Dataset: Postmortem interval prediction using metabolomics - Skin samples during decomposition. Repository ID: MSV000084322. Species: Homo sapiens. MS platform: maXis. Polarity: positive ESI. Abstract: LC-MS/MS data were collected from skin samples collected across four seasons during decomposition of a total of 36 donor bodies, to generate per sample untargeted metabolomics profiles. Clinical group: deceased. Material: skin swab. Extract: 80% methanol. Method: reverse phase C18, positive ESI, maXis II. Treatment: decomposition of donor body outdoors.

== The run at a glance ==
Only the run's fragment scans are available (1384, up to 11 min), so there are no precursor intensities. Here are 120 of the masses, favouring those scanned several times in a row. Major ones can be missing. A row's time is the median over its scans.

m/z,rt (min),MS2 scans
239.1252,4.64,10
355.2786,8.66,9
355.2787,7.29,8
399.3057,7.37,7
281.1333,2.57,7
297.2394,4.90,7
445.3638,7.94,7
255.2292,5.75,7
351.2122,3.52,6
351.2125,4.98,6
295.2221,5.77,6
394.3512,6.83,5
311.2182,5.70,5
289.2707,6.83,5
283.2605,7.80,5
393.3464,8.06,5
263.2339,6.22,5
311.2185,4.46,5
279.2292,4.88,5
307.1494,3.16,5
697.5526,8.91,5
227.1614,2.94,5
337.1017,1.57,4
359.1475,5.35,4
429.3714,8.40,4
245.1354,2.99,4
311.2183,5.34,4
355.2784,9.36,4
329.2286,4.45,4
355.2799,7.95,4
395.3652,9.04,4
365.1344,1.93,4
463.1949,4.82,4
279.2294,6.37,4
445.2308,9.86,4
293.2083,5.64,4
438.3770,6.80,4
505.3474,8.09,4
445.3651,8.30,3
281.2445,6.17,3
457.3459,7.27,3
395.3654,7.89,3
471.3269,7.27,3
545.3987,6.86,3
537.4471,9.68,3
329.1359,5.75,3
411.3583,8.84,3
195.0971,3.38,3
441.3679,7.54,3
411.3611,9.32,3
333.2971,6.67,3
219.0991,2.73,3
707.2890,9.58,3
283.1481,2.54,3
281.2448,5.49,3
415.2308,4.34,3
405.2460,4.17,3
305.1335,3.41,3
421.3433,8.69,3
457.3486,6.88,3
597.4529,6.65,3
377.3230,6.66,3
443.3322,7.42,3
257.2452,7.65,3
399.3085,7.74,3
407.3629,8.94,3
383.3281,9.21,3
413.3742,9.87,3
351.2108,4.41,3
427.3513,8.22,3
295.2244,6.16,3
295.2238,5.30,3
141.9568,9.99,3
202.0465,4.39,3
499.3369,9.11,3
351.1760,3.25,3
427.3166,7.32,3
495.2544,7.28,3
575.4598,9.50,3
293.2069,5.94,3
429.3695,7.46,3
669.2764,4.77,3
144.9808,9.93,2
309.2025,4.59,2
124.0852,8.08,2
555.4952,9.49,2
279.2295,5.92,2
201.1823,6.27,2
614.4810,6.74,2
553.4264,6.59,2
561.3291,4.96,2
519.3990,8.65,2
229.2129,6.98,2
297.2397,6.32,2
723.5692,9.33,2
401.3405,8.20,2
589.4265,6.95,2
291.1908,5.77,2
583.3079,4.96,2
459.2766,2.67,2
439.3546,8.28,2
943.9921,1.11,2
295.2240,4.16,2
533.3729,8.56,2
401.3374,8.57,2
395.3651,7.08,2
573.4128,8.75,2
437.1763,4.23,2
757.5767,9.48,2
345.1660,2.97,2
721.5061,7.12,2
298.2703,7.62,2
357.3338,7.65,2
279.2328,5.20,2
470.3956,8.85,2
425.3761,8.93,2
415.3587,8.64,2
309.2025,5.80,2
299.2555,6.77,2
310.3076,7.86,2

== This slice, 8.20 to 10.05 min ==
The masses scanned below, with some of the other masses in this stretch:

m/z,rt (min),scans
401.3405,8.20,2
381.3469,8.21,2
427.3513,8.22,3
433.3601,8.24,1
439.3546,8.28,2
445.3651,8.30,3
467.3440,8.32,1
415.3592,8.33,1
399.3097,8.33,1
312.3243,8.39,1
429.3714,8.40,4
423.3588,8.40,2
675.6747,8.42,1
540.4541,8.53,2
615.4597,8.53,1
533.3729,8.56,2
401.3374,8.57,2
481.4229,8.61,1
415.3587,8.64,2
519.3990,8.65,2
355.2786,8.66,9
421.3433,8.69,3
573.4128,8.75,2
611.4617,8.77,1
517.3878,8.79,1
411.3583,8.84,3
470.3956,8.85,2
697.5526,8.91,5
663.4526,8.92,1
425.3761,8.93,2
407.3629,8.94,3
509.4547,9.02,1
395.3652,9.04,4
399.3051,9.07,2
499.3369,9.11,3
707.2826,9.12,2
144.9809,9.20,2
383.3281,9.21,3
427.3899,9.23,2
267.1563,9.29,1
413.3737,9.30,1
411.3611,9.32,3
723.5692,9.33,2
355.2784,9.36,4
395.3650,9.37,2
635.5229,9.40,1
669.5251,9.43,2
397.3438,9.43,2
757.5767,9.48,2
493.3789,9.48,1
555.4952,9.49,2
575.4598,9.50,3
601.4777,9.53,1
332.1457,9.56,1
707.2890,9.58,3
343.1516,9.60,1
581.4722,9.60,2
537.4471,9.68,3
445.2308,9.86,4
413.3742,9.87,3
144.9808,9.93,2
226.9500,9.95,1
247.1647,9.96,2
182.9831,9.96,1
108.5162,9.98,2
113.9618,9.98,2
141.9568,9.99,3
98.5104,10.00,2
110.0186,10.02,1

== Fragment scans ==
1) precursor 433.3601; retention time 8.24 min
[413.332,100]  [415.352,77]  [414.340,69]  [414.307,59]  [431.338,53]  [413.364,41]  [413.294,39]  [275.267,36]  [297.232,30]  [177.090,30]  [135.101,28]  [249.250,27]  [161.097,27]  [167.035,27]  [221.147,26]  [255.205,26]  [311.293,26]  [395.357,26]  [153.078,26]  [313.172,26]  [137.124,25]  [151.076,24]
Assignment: Mass differences fit H2O to 415.352. By mass alone: 135.101 C6H15O3+. No formula scored well. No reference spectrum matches.

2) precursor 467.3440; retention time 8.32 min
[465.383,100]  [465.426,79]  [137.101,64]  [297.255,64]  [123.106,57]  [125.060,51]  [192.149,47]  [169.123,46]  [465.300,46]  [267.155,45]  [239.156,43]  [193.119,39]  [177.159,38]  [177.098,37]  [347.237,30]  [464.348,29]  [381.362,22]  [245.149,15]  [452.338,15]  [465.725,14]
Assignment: Best ion formula, uncertain: C29H48NaO3+. Another ion of the same compound would help confirm this.

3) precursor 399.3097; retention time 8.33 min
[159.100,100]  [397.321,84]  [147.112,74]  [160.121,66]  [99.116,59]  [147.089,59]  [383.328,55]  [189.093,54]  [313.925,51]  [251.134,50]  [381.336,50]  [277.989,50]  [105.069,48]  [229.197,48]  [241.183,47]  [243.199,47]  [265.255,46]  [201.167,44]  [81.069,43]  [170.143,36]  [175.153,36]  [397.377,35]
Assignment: By mass alone: 147.112 C6H15N2O2+, 99.116 C7H15+. No formula scored well. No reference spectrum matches.

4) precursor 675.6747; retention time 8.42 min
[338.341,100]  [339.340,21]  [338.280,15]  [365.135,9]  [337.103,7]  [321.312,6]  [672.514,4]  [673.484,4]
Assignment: Probably FA 22:1 amide, C22H43NO, as [2M+H]+. Another ion of the same compound would help confirm this. Confidence 0.81.
Peaks: 339.340: C21H43N2O+; 338.341: C22H44NO+; 321.312: C22H41O+

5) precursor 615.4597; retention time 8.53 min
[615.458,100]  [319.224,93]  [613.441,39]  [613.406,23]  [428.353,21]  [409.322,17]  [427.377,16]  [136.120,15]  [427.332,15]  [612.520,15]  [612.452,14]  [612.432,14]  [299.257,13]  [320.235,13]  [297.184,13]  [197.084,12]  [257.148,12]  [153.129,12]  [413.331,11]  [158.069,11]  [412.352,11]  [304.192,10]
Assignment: The ion is C36H64NaO6+. Another ion of the same compound would help confirm this. Confidence 0.90.
Peaks: 615.458: precursor; 427.377: C26H51O4+ (C10H13NaO2 lost); 413.331: C24H45O5+; 299.257: C18H35O3+; 153.129: C10H17O+

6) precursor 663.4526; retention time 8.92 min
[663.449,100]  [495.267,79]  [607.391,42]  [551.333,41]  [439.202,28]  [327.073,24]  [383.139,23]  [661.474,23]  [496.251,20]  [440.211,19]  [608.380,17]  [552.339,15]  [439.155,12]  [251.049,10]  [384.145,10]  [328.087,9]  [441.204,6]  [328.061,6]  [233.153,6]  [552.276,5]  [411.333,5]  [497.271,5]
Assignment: C42H63O4P, [M+H]+: Tris(2,4-di-tert-butylphenyl)phosphate or an isomer (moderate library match). CC(C)(C)c1ccc(OP(=O)(Oc2ccc(C(C)(C)C)cc2C(C)(C)C)Oc2ccc(C(C)(C)C)cc2C(C)(C)C)c(C(C)(C)C)c1.
Peaks: 663.449: precursor; 607.391: C38H56O4P+ (C4H8 lost); 551.333: C34H48O4P+ (C8H16 lost); 495.267: C30H40O4P+ (C12H24 lost); 439.202: C26H32O4P+; 383.139: C22H24O4P+

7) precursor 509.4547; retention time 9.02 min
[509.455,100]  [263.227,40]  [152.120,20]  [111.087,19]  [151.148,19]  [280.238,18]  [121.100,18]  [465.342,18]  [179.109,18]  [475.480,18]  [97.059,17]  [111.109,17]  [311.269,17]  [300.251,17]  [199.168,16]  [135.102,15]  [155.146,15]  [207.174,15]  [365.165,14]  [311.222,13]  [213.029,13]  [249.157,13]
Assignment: Best ion formula, uncertain: C32H61O4+. Another ion of the same compound would help confirm this. Some main peaks are unassigned, so the spectrum may be mixed.

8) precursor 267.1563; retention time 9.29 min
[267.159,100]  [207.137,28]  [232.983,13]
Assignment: Best ion formula, uncertain: C15H23O4+. A better scan would help confirm this. Confidence 0.86.
Possible structures for C15H22O4 [M+H]+ (probability): 8-(4-hydroxy-3-methoxyphenyl)octanoic acid, COc1cc(CCCCCCCC(=O)O)ccc1O: 0.22; Gingerol, CCCC(O)CC(=O)CCc1ccc(O)c(OC)c1: 0.05; COc1cc(CCC(=O)CC(O)C(C)C)ccc1O: 0.04; other: 0.69
Peaks: 267.159: precursor; 207.137: C13H19O2+ (C2H4O2 lost)

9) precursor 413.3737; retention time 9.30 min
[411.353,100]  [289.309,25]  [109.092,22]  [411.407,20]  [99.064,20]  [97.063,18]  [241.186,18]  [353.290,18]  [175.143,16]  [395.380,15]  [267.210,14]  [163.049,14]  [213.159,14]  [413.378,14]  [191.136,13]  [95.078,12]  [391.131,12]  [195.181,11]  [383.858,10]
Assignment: Best ion formula, uncertain: C29H49O+. A better scan would help confirm this. Some main peaks are unassigned, so the spectrum may be mixed.

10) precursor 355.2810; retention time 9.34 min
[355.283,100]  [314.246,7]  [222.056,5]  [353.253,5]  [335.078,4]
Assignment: Best ion formula, uncertain: C21H39O4+. A better scan would help confirm this.

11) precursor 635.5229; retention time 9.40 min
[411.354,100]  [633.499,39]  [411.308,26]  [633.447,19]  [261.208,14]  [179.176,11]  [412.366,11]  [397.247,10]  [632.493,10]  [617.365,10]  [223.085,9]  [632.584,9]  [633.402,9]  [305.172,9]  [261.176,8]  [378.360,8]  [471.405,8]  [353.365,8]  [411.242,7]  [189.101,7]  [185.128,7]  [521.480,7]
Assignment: Best ion formula, uncertain: C39H71O6+. A better scan would help confirm this. Some main peaks are unassigned, so the spectrum may be mixed.

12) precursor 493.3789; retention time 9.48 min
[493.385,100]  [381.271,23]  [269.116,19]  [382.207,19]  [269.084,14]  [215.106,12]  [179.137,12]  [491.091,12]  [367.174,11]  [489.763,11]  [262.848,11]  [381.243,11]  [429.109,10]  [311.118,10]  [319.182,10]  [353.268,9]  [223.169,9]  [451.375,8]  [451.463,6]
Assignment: Best ion formula, uncertain: C28H54NaO5+. A better scan would help confirm this.

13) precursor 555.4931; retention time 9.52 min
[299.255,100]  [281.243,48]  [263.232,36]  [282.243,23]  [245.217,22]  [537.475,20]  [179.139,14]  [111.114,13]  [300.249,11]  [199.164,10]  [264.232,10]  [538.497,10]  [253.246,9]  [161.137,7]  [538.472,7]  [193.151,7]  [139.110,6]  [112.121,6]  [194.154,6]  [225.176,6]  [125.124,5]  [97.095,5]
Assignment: Best ion formula, uncertain: C34H67O5+. A better scan would help confirm this. Some main peaks are unassigned, so the spectrum may be mixed.

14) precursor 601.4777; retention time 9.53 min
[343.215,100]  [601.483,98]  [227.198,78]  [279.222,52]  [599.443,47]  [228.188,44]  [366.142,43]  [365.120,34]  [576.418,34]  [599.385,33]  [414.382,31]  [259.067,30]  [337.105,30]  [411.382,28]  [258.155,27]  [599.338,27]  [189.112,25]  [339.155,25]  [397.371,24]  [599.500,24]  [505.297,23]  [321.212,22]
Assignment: Best ion formula, uncertain: C36H66NaO5+. Another ion of the same compound would help confirm this. Some main peaks are unassigned, so the spectrum may be mixed.

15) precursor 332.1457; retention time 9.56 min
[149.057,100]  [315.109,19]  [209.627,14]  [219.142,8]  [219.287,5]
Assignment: The ion is C18H22NO5+. A better scan would help confirm this. Some main peaks are unassigned, so the spectrum may be mixed.

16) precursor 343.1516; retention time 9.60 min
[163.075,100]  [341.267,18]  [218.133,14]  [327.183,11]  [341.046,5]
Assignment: [M+H]+ of C20H22O5; best candidate, uncertain: Di(propylene glycol) dibenzoate, CC(COCC(C)OC(=O)c1ccccc1)OC(=O)c1ccccc1. Confidence 0.52.
Possible structures for C20H22O5 [M+H]+ (probability): Di(propylene glycol) dibenzoate, CC(COCC(C)OC(=O)c1ccccc1)OC(=O)c1ccccc1: 0.52; other: 0.48
Peaks: 163.075: C10H11O2+ (C10H12O3 lost)

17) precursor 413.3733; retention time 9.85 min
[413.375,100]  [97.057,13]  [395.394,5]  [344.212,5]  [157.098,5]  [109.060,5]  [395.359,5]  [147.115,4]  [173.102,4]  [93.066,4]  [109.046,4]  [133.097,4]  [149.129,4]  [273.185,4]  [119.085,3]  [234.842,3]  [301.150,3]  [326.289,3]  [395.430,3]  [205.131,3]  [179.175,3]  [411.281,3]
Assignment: Best ion formula, uncertain: C29H49O+. A better scan would help confirm this.

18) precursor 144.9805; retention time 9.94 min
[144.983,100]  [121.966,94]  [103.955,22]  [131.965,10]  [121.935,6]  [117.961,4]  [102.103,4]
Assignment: Reads as inorganic or metal-containing ion. Confidence 0.80.

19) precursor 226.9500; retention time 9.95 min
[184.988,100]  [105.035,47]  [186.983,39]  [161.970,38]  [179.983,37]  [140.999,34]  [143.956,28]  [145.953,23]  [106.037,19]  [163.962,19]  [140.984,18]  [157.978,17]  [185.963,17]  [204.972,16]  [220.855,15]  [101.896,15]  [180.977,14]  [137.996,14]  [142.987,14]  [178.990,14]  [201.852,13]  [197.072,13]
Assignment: Reads as salt cluster ion. A better scan would help confirm this. Confidence 0.76.

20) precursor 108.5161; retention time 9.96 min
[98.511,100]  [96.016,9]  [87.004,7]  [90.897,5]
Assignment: Reads as inorganic or metal-containing ion. A better scan would help confirm this. Confidence 0.78.

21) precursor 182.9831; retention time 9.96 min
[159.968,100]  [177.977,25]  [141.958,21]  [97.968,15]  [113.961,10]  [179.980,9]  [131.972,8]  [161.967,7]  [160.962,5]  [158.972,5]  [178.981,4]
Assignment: Reads as inorganic or metal-containing ion. Confidence 0.80.

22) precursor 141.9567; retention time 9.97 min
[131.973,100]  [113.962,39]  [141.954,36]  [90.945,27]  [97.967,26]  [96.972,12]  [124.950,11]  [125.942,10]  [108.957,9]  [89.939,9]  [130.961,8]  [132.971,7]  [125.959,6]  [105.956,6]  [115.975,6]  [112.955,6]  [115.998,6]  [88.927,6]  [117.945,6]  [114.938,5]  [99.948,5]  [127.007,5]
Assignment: Reads as inorganic or metal-containing ion. A better scan would help confirm this. Confidence 0.78.

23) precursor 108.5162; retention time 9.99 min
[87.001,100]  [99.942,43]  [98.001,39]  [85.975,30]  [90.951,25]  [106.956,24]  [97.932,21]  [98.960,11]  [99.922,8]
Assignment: Reads as inorganic or metal-containing ion. A better scan would help confirm this. Confidence 0.76.

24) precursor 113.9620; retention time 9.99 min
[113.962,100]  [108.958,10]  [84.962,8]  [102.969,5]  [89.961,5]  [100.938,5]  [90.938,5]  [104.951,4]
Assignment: Reads as iron adduct ion (FeC2H4NO+). A better scan would help confirm this. Confidence 0.89.

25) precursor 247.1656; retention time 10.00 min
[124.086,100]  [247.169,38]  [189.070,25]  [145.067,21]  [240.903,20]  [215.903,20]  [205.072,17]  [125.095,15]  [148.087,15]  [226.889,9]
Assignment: The ion is C12H19N6+. A better scan would help confirm this. Confidence 0.97.
Peaks: 247.169: precursor; 148.087: C8H10N3+ (C4H9N3 lost); 124.086: C6H10N3+ (C6H9N3 lost)

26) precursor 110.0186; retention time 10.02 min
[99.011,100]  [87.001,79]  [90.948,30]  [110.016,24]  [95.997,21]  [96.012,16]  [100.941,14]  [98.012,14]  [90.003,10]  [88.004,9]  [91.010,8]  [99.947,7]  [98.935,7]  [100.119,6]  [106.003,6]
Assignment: Reads as inorganic or metal-containing ion. A better scan would help confirm this. Confidence 0.80.

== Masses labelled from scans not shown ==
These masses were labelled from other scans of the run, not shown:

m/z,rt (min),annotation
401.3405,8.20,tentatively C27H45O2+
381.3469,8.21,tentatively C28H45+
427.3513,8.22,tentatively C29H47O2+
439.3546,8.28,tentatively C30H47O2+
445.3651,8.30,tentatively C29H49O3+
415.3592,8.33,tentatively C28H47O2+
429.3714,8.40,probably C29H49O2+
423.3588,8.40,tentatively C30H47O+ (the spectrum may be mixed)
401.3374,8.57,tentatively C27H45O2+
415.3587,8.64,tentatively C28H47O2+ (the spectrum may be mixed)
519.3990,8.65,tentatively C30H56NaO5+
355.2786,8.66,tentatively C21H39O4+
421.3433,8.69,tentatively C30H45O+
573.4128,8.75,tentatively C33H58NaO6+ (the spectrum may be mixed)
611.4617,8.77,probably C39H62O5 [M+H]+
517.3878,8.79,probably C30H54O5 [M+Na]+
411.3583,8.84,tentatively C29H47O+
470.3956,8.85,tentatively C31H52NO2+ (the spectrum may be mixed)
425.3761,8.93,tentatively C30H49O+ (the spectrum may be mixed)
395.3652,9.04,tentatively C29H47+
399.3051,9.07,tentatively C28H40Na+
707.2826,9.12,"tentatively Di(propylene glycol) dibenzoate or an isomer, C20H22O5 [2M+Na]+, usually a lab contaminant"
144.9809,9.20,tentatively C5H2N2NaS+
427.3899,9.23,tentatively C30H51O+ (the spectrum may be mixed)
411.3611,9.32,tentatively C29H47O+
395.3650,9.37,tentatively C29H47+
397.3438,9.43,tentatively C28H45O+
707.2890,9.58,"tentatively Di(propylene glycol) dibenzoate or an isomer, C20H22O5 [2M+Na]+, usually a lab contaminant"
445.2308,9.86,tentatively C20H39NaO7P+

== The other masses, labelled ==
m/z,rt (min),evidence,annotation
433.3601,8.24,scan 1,no label
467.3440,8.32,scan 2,tentatively C29H48NaO3+
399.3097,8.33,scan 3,no label
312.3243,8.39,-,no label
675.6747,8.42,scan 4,"likely FA 22:1 amide, C22H43NO [2M+H]+, usually a lab contaminant"
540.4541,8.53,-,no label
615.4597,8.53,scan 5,probably C36H64NaO6+
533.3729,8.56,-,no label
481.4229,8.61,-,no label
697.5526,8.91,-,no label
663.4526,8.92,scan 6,"tentatively Tris(2,4-di-tert-butylphenyl)phosphate or an isomer, C42H63O4P [M+H]+, usually a lab contaminant"
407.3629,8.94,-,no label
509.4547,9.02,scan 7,tentatively C32H61O4+ (the spectrum may be mixed)
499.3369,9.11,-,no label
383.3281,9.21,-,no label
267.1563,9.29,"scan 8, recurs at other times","tentatively C15H23O4+ (perhaps background, or a peak's tail)"
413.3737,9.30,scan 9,tentatively C29H49O+ (the spectrum may be mixed)
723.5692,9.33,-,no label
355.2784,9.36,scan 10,tentatively C21H39O4+
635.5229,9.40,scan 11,tentatively C39H71O6+ (the spectrum may be mixed)
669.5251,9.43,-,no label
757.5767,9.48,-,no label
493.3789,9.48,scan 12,tentatively C28H54NaO5+
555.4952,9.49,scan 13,tentatively C34H67O5+ (the spectrum may be mixed)
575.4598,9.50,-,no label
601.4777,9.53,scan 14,tentatively C36H66NaO5+ (the spectrum may be mixed)
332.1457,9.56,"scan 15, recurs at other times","probably C18H22NO5+ (the spectrum may be mixed) (perhaps background, or a peak's tail)"
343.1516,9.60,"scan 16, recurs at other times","tentatively Di(propylene glycol) dibenzoate, C20H22O5 [M+H]+, usually a lab contaminant (perhaps background, or a peak's tail)"
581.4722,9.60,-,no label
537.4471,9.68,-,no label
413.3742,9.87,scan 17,tentatively C29H49O+
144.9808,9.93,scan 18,probably an inorganic or metal-containing ion
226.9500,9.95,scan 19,probably a salt cluster ion
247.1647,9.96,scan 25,probably C12H19N6+
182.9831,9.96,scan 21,probably an inorganic or metal-containing ion
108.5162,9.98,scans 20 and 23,probably an inorganic or metal-containing ion
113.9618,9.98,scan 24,probably an iron adduct ion
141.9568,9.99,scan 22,probably an inorganic or metal-containing ion
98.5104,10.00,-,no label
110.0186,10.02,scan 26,probably an inorganic or metal-containing ion